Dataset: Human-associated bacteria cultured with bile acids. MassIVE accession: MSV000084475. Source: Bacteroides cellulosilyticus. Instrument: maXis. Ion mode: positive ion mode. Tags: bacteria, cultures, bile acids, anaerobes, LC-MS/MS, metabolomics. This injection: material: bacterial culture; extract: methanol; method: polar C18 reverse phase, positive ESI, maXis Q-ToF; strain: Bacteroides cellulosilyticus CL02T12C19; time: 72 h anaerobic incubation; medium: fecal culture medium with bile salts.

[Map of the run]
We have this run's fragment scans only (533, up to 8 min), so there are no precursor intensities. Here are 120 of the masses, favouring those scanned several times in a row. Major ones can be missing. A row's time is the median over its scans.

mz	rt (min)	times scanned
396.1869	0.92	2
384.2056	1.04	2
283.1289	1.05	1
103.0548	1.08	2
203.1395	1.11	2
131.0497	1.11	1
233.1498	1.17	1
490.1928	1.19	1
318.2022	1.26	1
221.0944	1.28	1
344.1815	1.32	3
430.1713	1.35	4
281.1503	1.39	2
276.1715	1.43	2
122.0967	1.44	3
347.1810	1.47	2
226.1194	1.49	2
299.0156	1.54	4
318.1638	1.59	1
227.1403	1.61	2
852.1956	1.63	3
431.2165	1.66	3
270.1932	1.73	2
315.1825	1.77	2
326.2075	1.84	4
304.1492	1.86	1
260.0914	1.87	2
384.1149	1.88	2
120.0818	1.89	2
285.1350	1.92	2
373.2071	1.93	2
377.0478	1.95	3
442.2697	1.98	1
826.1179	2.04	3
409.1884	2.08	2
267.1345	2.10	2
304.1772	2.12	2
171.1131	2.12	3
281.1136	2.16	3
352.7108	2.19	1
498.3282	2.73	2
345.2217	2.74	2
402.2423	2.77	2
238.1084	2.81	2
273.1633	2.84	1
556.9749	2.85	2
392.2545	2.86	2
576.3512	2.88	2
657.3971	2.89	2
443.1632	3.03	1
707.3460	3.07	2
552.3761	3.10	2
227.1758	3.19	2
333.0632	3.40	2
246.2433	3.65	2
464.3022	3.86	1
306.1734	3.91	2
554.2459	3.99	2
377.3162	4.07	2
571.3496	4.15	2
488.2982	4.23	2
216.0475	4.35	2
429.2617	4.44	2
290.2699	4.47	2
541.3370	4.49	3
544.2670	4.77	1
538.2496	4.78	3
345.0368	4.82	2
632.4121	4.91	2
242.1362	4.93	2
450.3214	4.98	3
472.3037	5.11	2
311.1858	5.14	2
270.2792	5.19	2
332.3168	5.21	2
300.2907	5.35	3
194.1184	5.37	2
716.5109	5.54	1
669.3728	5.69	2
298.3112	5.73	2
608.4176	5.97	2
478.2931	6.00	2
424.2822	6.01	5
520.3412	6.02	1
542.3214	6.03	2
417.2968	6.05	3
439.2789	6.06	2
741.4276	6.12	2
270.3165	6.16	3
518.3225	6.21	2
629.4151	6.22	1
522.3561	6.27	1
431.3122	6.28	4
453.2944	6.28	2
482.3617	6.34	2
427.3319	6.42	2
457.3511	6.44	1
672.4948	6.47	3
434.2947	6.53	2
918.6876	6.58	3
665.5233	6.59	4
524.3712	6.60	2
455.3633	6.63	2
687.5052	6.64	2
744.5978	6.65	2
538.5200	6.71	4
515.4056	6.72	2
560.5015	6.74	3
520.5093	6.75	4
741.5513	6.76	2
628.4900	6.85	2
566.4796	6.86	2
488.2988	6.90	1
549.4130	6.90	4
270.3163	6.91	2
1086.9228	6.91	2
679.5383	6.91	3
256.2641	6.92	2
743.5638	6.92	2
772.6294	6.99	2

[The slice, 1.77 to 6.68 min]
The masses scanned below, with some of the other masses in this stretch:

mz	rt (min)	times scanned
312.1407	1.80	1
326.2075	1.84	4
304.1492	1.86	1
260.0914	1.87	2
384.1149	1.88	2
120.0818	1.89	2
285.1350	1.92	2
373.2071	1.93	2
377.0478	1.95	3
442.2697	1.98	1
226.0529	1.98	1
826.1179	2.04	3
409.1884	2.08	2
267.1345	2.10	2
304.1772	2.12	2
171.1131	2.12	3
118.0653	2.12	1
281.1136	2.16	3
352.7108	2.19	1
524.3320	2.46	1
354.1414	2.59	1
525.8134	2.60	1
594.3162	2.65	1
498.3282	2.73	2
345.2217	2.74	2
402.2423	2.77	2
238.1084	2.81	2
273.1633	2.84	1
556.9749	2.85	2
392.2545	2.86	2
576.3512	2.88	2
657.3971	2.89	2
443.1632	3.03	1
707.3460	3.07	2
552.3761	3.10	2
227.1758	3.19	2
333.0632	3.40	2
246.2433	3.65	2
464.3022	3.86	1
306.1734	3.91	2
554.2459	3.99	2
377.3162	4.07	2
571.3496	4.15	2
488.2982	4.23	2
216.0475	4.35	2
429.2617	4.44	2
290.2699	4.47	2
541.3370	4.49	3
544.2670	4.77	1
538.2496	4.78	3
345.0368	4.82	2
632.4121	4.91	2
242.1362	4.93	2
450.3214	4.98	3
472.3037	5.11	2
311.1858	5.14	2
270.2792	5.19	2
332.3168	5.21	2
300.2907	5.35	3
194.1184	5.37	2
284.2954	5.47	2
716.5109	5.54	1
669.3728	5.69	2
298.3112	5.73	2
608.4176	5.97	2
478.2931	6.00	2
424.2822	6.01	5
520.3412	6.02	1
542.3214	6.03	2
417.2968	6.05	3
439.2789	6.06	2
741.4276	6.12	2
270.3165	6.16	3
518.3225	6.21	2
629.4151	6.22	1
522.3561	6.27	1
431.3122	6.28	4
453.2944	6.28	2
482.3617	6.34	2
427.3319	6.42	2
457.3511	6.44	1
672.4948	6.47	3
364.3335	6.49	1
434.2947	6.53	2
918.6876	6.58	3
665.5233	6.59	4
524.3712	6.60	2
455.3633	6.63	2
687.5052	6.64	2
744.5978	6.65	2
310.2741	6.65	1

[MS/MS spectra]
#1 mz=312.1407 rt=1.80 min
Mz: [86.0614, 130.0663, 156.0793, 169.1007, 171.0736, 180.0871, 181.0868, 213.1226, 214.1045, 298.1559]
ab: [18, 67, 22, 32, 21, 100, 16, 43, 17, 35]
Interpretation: Fragments with one fitting formula: 130.0663 C9H8N+, 86.0614 C4H8NO+. Commonly read as 130.0663 (indole methylene), though other structures fit. No confident formula. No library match.

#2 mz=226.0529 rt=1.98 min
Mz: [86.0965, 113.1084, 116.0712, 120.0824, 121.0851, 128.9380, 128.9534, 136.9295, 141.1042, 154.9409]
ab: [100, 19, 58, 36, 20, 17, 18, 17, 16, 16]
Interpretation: No confident formula. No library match.

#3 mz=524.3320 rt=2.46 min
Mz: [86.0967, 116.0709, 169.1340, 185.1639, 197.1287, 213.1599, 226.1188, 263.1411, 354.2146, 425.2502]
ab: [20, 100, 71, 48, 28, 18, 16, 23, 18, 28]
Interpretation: Fragments with one fitting formula: 116.0709 C5H10NO2+, 86.0967 C5H12N+. Commonly read as 86.0967 (leucine or isoleucine immonium), though other structures fit. No confident formula. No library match.

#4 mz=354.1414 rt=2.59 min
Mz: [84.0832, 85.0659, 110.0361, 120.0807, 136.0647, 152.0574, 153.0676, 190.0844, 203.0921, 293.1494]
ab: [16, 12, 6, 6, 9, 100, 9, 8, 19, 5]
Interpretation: Fragments with one fitting formula: 120.0807 C8H10N+, 85.0659 C5H9O+. No confident formula. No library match.

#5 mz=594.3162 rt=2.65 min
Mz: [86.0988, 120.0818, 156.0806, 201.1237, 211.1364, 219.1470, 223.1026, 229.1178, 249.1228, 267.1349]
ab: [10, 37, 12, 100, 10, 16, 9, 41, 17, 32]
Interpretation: Fragments with one fitting formula: 156.0806 C11H10N+, 120.0818 C8H10N+. Commonly read as 120.0818 (phenylalanine immonium), though other structures fit. No confident formula. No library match.

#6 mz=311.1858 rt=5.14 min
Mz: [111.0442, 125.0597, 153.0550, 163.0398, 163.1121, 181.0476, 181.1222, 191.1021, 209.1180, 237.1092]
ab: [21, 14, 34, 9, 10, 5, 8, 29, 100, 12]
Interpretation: Likely formula C17H26O5 ([M+H]+, ion C17H27O5+).
Peaks:
111.0442 = C6H7O2+
125.0597 = C7H9O2+
153.0550 = C8H9O3+
163.0398 = C9H7O3+
163.1121 = C11H15O+
181.1222 = C11H17O2+
209.1180 = C12H17O3+

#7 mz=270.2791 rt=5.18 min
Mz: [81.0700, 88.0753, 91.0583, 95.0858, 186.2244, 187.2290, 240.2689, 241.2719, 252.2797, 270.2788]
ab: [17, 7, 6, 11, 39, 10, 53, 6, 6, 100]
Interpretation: Likely formula C17H35NO ([M+H]+, ion C17H36NO+).
Peaks:
81.0700 = C6H9+
88.0753 = C4H10NO+
95.0858 = C7H11+
240.2689 = C16H34N+ (loss of CH2O)
270.2788 = precursor

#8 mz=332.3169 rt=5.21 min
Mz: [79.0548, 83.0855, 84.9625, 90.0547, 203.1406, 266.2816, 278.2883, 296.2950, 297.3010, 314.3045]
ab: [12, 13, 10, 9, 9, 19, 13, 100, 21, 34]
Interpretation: Tentative composition C19H42NO3+.
Peaks:
79.0548 = C6H7+
83.0855 = C6H11+
90.0547 = C3H8NO2+
296.2950 = C19H38NO+ (loss of 2 H2O)
314.3045 = C19H40NO2+ (loss of H2O)

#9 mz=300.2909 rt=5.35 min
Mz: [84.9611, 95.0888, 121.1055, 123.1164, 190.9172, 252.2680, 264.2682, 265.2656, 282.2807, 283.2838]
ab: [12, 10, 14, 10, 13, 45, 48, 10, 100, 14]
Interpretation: Tentatively the lipid SPB 18:1;O2 (C18H37NO2, [M+H]+).
Peaks:
123.1164 = C9H15+
252.2680 = C17H34N+ (loss of CH4O2)
264.2682 = C18H34N+ (loss of 2 H2O)
282.2807 = C18H36NO+ (loss of H2O)

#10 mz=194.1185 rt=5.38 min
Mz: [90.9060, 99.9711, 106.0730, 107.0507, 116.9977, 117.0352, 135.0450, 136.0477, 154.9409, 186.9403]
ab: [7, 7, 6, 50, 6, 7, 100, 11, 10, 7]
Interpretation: Ion formula C11H16NO2+; adduct and structure open. This scan alone may not settle the call.
Ranked candidates:
(4-carboxyphenyl)methyl-trimethylazanium, C[N+](C)(C)Cc1ccc(C(=O)O)cc1 as [M]+, p=13%
2-phenyl-2-(trimethylazaniumyl)acetate, C[N+](C)(C)C(C(=O)[O-])c1ccccc1 as [M+H]+, p=3%
C[N+](C)(C)CC(=O)c1ccc(O)cc1 as [M]+ (in silico), p=3%
other, p=81%
Peaks:
135.0450 = C8H7O2+ (loss of C3H9N)

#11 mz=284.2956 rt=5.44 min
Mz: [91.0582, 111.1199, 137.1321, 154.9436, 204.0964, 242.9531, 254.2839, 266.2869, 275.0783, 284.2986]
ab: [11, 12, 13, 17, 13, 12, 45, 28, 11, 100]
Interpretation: Mass differences fit H2O to 266.2869. No confident formula. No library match.

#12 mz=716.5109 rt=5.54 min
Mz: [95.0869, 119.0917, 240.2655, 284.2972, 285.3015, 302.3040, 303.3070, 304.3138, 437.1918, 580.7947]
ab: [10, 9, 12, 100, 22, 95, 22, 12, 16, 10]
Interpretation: Fragments with one fitting formula: 95.0869 C7H11+. No confident formula. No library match.

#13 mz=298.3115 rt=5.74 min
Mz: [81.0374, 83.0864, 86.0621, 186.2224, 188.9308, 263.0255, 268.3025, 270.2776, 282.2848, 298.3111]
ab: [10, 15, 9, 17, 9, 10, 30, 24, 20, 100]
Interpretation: Ion formula C19H40NO+; adduct and structure open.

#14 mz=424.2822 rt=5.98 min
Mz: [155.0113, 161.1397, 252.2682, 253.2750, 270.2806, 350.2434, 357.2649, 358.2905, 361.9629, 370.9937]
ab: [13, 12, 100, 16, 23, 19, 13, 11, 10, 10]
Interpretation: Tentatively the lipid LPE O-15:1 (C20H42NO6P, [M+H]+).
Peaks:
155.0113 = C3H8O5P+
252.2682 = C17H34N+
270.2806 = C17H36NO+

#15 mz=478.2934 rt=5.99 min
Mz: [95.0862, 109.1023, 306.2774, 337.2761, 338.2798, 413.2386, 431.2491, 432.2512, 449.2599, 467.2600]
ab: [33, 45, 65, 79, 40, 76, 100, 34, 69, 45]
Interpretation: Ion formula C23H45NO7P+; adduct and structure open. This scan alone may not settle the call.

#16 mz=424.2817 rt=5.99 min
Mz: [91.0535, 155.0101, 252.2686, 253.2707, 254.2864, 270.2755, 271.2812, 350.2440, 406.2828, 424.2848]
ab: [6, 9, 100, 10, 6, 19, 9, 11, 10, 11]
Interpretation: Tentative composition C20H43NO6P+.
Peaks:
91.0535 = C7H7+
155.0101 = C3H8O5P+
252.2686 = C17H34N+
254.2864 = C17H36N+
424.2848 = precursor

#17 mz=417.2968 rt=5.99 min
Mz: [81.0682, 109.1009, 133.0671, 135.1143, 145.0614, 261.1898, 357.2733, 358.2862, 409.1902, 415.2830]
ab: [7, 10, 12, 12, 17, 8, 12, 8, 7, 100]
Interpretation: Tentative composition C21H41N2O6+. This scan alone may not settle the call.

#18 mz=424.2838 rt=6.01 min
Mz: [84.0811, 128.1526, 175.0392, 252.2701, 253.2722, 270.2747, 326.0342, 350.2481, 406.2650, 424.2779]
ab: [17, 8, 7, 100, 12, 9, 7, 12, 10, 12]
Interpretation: Tentative composition C20H43NO6P+. This scan alone may not settle the call.
Peaks:
84.0811 = C5H10N+
252.2701 = C17H34N+
350.2481 = C17H37NO4P+ (loss of C3H6O2)

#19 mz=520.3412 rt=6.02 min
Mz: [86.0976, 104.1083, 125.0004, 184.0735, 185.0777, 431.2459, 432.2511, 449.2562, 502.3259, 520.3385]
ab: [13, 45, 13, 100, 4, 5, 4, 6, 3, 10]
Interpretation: Fragments are those of a lysophosphatidylcholine. Mass fits LPC 18:2, C26H50NO7P, as [M+H]+. Double-bond position and branching are not determined.
Peaks:
86.0976 = C5H12N+
104.1083 = C5H14NO+
125.0004 = C2H6O4P+
184.0735 = C5H15NO4P+
520.3385 = precursor

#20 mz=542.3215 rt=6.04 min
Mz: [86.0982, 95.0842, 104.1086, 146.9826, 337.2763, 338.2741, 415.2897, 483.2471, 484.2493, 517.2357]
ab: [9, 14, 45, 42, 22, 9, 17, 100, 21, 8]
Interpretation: Elutes with scan 19, and the two masses fit one molecule, C26H50NO7P, as [M+H]+ there and [M+Na]+ here. The ion is then C26H50NNaO7P+.
Peaks:
146.9826 = C2H5NaO4P+
337.2763 = C21H37O3+
483.2471 = C23H41NaO7P+ (loss of C3H9N)

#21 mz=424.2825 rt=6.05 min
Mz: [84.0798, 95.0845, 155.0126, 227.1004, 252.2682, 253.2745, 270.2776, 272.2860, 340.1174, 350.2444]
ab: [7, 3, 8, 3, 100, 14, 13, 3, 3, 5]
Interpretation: Tentative composition C20H43NO6P+. This scan alone may not settle the call.
Peaks:
252.2682 = C17H34N+
350.2444 = C17H37NO4P+ (loss of C3H6O2)

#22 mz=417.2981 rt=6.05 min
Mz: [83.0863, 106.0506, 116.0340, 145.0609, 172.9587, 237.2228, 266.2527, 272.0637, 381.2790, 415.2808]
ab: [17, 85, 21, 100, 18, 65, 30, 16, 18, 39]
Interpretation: Tentative composition C21H41N2O6+. This scan alone may not settle the call.
Peaks:
83.0863 = C6H11+
106.0506 = C3H8NO3+
116.0340 = C4H6NO3+
145.0609 = C5H9N2O3+
237.2228 = C16H29O+

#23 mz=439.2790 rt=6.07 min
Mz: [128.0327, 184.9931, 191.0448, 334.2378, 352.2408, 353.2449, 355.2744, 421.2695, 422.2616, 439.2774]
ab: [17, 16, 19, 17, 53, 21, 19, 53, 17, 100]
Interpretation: Tentative composition C21H40N2NaO6+. This scan alone may not settle the call.

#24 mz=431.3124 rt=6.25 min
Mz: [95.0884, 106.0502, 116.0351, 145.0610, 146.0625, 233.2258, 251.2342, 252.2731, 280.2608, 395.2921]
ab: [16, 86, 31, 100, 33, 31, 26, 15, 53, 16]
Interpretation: [M+H]+ of C22H42N2O6; a weak lead is N-3-hydroxy-13-methyl-hexadecanoyl glycyl-serine, CC(C)CCCCCCCCCCCC(O)CC(=O)NCC(=O)NC(CO)C(=O)O or something close to it.
Peaks:
106.0502 = C3H8NO3+
116.0351 = C4H6NO3+
145.0610 = C5H9N2O3+
233.2258 = C17H29+
395.2921 = C22H39N2O4+ (loss of 2 H2O)

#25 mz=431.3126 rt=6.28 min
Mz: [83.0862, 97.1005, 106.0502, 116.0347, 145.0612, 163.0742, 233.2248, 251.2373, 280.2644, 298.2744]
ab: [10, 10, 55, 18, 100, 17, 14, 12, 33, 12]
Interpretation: [M+H]+ of C22H42N2O6; a weak lead is N-3-hydroxy-13-methyl-hexadecanoyl glycyl-serine, CC(C)CCCCCCCCCCCC(O)CC(=O)NCC(=O)NC(CO)C(=O)O or something close to it.
Peaks:
83.0862 = C6H11+
97.1005 = C7H13+
106.0502 = C3H8NO3+
116.0347 = C4H6NO3+
145.0612 = C5H9N2O3+
251.2373 = C17H31O+
280.2644 = C18H34NO+
298.2744 = C18H36NO2+

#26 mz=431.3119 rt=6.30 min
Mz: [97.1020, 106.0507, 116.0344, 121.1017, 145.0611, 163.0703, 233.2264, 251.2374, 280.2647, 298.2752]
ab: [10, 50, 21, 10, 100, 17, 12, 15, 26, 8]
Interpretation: [M+H]+ of C22H42N2O6; a weak lead is N-3-hydroxy-13-methyl-hexadecanoyl glycyl-serine, CC(C)CCCCCCCCCCCC(O)CC(=O)NCC(=O)NC(CO)C(=O)O or something close to it. Class: Carboxylic acids and derivatives.
Peaks:
97.1020 = C7H13+
106.0507 = C3H8NO3+
116.0344 = C4H6NO3+
121.1017 = C9H13+
145.0611 = C5H9N2O3+
233.2264 = C17H29+
251.2374 = C17H31O+
280.2647 = C18H34NO+
298.2752 = C18H36NO2+

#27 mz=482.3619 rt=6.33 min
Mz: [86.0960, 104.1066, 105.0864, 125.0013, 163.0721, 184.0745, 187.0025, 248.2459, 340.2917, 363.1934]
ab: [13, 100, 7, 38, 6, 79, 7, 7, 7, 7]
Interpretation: Probably LPC O-16:0, C24H52NO6P, as [M+H]+.
Peaks:
86.0960 = C5H12N+
104.1066 = C5H14NO+
125.0013 = C2H6O4P+
184.0745 = C5H15NO4P+

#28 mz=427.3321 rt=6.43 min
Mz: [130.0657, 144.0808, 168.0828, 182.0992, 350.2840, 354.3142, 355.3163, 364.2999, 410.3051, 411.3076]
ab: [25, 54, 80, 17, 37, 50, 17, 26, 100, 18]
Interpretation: Likely formula C27H42N2O2 ([M+H]+, ion C27H43N2O2+).
Ranked candidates for C27H42N2O2 [M+H]+:
CCCCCCCCCCCCCCCC1NC(C(=O)O)Cc2c1[nH]c1ccccc21 (in silico), p=21%
other, p=79%
Peaks:
130.0657 = C9H8N+
144.0808 = C10H10N+
350.2840 = C25H36N+ (loss of C2H7NO2)
364.2999 = C26H38N+ (loss of CH5NO2)
410.3051 = C27H40NO2+ (loss of NH3)

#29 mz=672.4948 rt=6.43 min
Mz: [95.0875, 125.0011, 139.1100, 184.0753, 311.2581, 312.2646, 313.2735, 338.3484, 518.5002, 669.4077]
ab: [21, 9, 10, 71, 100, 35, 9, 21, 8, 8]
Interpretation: Tentative composition C37H71NO7P+. This scan alone may not settle the call.
Peaks:
125.0011 = C2H6O4P+
184.0753 = C12H10NO+
311.2581 = C19H35O3+
313.2735 = C19H37O3+

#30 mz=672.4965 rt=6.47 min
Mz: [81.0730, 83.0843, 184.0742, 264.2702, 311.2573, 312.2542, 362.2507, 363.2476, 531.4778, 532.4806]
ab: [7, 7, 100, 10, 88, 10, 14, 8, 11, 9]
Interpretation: Tentative composition C37H71NO7P+. Class: Glycerophospholipids.
Peaks:
184.0742 = C5H15NO4P+
264.2702 = C18H34N+
311.2573 = C19H35O3+
312.2542 = C18H34NO3+
362.2507 = C25H32NO+
531.4778 = C35H63O3+

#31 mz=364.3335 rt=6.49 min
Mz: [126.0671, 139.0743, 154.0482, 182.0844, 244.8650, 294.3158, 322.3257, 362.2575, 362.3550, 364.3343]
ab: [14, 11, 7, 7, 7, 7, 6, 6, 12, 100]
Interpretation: No confident formula. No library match.

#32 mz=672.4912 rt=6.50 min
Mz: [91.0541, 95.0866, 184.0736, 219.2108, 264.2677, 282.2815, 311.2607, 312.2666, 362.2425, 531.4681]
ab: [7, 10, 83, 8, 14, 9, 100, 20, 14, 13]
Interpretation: Fragments with one fitting formula: 95.0866 C7H11+, 91.0541 C7H7+. No confident formula. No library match.

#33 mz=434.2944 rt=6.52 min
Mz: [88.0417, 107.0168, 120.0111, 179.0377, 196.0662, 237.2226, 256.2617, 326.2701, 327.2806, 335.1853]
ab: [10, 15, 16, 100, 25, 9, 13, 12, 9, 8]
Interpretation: Likely formula C22H43NO5S ([M+H]+, ion C22H44NO5S+). This scan alone may not settle the call.
Ranked candidates for C22H43NO5S [M+H]+:
CCCCCCCCCCCCCCCC(=O)NC(CSCC(O)CO)C(=O)O, p=31%
CCCCCCCCCCCCCCCC(=O)NC(CSC(C)C(O)O)C(=O)O, p=11%
4-ethylsulfonyl-2-(hexadecanoylamino)butanoic acid, CCCCCCCCCCCCCCCC(=O)NC(CCS(=O)(=O)CC)C(=O)O, p=11%
CCCCCCCCCCCCCCCC(=O)NC(CSC(CO)CO)C(=O)O, p=3%
other, p=44%
Peaks:
107.0168 = C3H7O2S+
120.0111 = C3H6NO2S+
179.0377 = C6H11O4S+
237.2226 = C16H29O+
326.2701 = C19H36NO3+

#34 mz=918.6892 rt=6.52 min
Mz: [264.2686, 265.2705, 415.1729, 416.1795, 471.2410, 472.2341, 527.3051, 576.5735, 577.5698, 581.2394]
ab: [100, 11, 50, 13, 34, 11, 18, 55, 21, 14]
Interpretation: Likely formula C50H95NO13 ([M+H]+, ion C50H96NO13+).
Peaks:
264.2686 = C18H34N+
416.1795 = C15H30NO12+
471.2410 = C27H35O7+
472.2341 = C26H34NO7+
527.3051 = C24H47O12+
576.5735 = C38H74NO2+

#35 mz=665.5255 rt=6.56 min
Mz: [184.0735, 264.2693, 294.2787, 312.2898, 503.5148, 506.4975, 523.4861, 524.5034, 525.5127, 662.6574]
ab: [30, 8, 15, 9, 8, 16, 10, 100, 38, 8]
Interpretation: Tentative composition C35H74N2O7P+.
Peaks:
184.0735 = C5H15NO4P+
264.2693 = C18H34N+
294.2787 = C19H36NO+
312.2898 = C19H38NO2+
506.4975 = C33H64NO2+
523.4861 = C32H63N2O3+
524.5034 = C33H66NO3+

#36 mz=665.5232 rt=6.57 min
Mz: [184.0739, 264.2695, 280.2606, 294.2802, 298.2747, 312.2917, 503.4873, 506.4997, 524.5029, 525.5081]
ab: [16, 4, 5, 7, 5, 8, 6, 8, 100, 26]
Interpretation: Ion formula C35H74N2O7P+; adduct and structure open.
Peaks:
184.0739 = C5H15NO4P+
264.2695 = C18H34N+
294.2802 = C19H36NO+
298.2747 = C18H36NO2+
312.2917 = C19H38NO2+
503.4873 = C34H63O2+
524.5029 = C33H66NO3+

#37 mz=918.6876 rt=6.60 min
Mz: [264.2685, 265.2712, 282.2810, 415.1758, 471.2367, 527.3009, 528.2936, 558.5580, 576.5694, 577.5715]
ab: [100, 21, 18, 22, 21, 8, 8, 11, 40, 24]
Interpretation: Likely formula C50H95NO13 ([M+H]+, ion C50H96NO13+). Class: Sphingolipids.
Peaks:
264.2685 = C18H34N+
282.2810 = C18H36NO+
415.1758 = C23H27O7+
471.2367 = C27H35O7+
576.5694 = C38H74NO2+

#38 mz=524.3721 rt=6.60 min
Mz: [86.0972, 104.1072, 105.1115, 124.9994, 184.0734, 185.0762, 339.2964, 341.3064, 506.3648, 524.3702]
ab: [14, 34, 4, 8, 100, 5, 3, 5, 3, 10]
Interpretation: [M+H]+ of LPC 18:0, C26H54NO7P (rule-based lipid annotation). Branching and the place of the chain on the backbone are not determined.
Peaks:
86.0972 = C5H12N+
104.1072 = C5H14NO+
124.9994 = C2H6O4P+
184.0734 = C5H15NO4P+
341.3064 = C21H41O3+
524.3702 = precursor

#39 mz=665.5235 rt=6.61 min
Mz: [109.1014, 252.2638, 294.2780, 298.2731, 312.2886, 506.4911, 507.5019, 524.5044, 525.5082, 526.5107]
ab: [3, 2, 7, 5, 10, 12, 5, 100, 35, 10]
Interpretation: Likely formula C35H73N2O7P ([M+H]+, ion C35H74N2O7P+).
Peaks:
298.2731 = C18H36NO2+
312.2886 = C19H38NO2+
524.5044 = C33H66NO3+

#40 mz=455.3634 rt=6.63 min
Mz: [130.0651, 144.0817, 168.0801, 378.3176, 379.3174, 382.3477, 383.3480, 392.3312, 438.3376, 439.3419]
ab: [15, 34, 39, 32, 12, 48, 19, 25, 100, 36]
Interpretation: Likely formula C29H46N2O2 ([M+H]+, ion C29H47N2O2+).
Ranked candidates for C29H46N2O2 [M+H]+:
CCCCCCCCCCCCCCCCCC1NC(C(=O)O)Cc2c1[nH]c1ccccc21 (in silico), p=20%
other, p=80%
Peaks:
130.0651 = C9H8N+
144.0817 = C10H10N+
378.3176 = C27H40N+ (loss of C2H7NO2)
382.3477 = C27H44N+ (loss of C2H3NO2)
392.3312 = C28H42N+ (loss of CH5NO2)
438.3376 = C29H44NO2+ (loss of NH3)

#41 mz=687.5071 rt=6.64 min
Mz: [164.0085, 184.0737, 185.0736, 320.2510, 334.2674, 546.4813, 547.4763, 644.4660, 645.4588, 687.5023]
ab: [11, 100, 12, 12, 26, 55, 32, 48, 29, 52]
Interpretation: Comes out with scan 39, and together they fit one molecule, C35H73N2O7P, as [M+H]+ there and [M+Na]+ here. The ion is then C35H73N2NaO7P+.
Peaks:
164.0085 = C2H8NNaO4P+
644.4660 = C33H68NNaO7P+ (loss of C2H5N)
645.4588 = C32H67N2NaO7P+ (loss of C3H6)
687.5023 = precursor

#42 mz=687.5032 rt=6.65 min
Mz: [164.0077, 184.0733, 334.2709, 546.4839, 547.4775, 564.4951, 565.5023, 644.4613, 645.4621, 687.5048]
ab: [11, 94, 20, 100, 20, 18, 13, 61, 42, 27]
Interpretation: Comes out with scan 39, and the two masses fit one molecule, C35H73N2O7P, as [M+H]+ there and [M+Na]+ here. Without that clue: Tentative composition C37H72N2O7P+. This scan alone may not settle the call.
Peaks:
184.0733 = C5H15NO4P+
645.4621 = C34H66N2O7P+ (loss of C3H6)
687.5048 = precursor

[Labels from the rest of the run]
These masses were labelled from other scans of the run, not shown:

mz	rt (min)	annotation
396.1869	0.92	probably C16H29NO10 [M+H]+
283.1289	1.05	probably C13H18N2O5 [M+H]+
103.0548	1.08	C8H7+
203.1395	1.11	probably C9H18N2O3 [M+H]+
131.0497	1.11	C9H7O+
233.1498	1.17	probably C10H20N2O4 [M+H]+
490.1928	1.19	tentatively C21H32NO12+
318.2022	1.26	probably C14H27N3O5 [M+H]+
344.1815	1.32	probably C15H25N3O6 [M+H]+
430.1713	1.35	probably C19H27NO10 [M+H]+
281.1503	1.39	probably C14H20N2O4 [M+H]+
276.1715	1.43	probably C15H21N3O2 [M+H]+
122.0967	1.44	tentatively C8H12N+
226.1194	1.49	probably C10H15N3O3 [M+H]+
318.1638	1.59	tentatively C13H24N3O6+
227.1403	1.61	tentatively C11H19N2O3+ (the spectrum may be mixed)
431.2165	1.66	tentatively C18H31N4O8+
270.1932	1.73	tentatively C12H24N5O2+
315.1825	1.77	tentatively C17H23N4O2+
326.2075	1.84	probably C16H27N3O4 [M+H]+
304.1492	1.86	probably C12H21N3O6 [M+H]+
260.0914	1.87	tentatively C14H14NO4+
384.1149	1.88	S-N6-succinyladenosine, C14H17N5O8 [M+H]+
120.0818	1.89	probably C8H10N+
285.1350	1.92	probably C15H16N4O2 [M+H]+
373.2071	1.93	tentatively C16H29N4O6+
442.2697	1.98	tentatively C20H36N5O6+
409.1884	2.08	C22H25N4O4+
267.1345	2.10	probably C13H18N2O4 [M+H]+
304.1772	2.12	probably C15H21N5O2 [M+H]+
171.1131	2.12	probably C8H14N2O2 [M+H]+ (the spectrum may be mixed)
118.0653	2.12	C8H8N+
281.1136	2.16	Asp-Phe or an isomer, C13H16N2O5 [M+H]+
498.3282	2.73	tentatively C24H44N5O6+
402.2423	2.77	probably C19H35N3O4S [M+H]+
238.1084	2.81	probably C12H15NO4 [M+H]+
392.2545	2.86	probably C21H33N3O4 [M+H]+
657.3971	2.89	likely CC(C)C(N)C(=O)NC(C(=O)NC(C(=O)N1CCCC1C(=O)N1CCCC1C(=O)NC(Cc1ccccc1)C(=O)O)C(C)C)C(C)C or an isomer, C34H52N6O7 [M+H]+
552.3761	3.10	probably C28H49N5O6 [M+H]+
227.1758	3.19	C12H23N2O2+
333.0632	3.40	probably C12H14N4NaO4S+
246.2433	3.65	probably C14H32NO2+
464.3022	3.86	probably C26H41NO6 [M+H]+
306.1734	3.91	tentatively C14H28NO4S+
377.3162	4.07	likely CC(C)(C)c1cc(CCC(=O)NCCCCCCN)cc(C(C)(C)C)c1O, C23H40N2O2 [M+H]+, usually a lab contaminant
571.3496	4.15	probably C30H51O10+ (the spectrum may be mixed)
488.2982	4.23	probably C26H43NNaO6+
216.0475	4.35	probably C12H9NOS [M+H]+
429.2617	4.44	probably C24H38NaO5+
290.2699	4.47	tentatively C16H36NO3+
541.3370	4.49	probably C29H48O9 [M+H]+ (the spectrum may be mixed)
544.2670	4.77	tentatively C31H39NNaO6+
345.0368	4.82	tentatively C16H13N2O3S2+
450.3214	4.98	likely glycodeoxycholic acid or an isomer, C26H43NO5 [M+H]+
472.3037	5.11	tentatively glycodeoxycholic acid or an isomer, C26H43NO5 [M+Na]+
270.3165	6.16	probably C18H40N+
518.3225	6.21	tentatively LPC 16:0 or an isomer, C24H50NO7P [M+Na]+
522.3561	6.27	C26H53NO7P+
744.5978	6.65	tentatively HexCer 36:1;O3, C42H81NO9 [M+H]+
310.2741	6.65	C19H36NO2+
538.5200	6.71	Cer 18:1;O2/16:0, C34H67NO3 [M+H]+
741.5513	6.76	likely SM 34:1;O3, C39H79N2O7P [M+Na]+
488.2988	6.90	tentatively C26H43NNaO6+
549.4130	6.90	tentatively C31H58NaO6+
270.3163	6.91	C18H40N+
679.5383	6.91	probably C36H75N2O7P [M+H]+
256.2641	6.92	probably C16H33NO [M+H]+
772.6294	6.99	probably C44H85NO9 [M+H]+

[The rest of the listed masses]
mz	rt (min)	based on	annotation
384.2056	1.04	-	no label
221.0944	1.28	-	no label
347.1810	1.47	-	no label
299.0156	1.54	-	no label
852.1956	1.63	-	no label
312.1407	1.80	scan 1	no label
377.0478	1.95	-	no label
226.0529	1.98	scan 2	no label
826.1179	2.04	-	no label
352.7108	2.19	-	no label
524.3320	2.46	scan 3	no label
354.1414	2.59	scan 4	no label
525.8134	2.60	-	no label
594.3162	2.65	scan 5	no label
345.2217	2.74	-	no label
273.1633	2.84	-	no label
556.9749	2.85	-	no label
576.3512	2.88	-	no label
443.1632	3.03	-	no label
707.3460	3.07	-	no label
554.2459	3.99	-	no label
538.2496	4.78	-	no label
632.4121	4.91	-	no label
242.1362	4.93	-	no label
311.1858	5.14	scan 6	probably C17H26O5 [M+H]+
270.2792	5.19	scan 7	probably C17H35NO [M+H]+
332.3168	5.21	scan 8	tentatively C19H42NO3+
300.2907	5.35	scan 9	tentatively SPB 18:1;O2, C18H37NO2 [M+H]+
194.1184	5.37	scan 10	probably C11H16NO2+
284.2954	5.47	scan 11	no label
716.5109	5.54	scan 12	no label
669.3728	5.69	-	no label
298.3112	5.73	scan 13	probably C19H40NO+
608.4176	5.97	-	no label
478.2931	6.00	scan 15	probably C23H45NO7P+
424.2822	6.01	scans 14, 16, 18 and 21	tentatively LPE O-15:1, C20H42NO6P [M+H]+
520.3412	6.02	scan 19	LPC 18:2, C26H50NO7P [M+H]+
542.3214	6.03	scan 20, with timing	probably [M+Na]+ of the molecule that gives 520.3412 (LPC 18:2)
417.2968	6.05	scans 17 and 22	tentatively C21H41N2O6+
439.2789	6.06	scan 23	tentatively C21H40N2NaO6+
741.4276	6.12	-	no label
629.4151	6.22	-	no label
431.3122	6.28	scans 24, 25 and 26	tentatively N-3-hydroxy-13-methyl-hexadecanoyl glycyl-serine or an isomer, C22H42N2O6 [M+H]+
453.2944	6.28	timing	probably [M+Na]+ of the molecule that gives 431.3122 (C22H42N2O6)
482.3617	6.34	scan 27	likely LPC O-16:0, C24H52NO6P [M+H]+
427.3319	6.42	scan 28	probably C27H42N2O2 [M+H]+
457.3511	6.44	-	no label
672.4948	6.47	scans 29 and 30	tentatively C37H71NO7P+
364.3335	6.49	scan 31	no label
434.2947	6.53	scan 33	probably C22H43NO5S [M+H]+
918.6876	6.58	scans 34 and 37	probably C50H95NO13 [M+H]+
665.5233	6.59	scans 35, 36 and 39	probably C35H73N2O7P [M+H]+
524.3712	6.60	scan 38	LPC 18:0, C26H54NO7P [M+H]+
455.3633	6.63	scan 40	probably C29H46N2O2 [M+H]+
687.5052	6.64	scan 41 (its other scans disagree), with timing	probably [M+Na]+ of the molecule that gives 665.5233 (C35H73N2O7P)
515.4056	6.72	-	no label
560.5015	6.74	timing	probably [M+Na]+ of the molecule that gives 538.5200 (Cer 18:1;O2/16:0)
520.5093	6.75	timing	probably [M+H-H2O]+ of the molecule that gives 538.5200 (Cer 18:1;O2/16:0)
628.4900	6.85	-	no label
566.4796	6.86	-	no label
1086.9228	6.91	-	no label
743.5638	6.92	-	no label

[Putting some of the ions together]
- At 6.02 min, 2 masses probably come from one molecule, LPC 18:2 (C26H50NO7P): 520.3412 [M+H]+ and 542.3214 [M+Na]+.
- At 6.28 min, 2 masses probably come from one molecule, tentatively N-3-hydroxy-13-methyl-hexadecanoyl glycyl-serine or an isomer (C22H42N2O6): 431.3122 [M+H]+ and 453.2944 [M+Na]+.
- At 6.59 min, 2 masses probably come from one molecule, C35H73N2O7P: 665.5233 [M+H]+ and 687.5052 [M+Na]+.
- At 6.71 min, 3 masses probably come from one molecule, Cer 18:1;O2/16:0 (C34H67NO3): 538.5200 [M+H]+, 560.5015 [M+Na]+ and 520.5093 [M+H-H2O]+.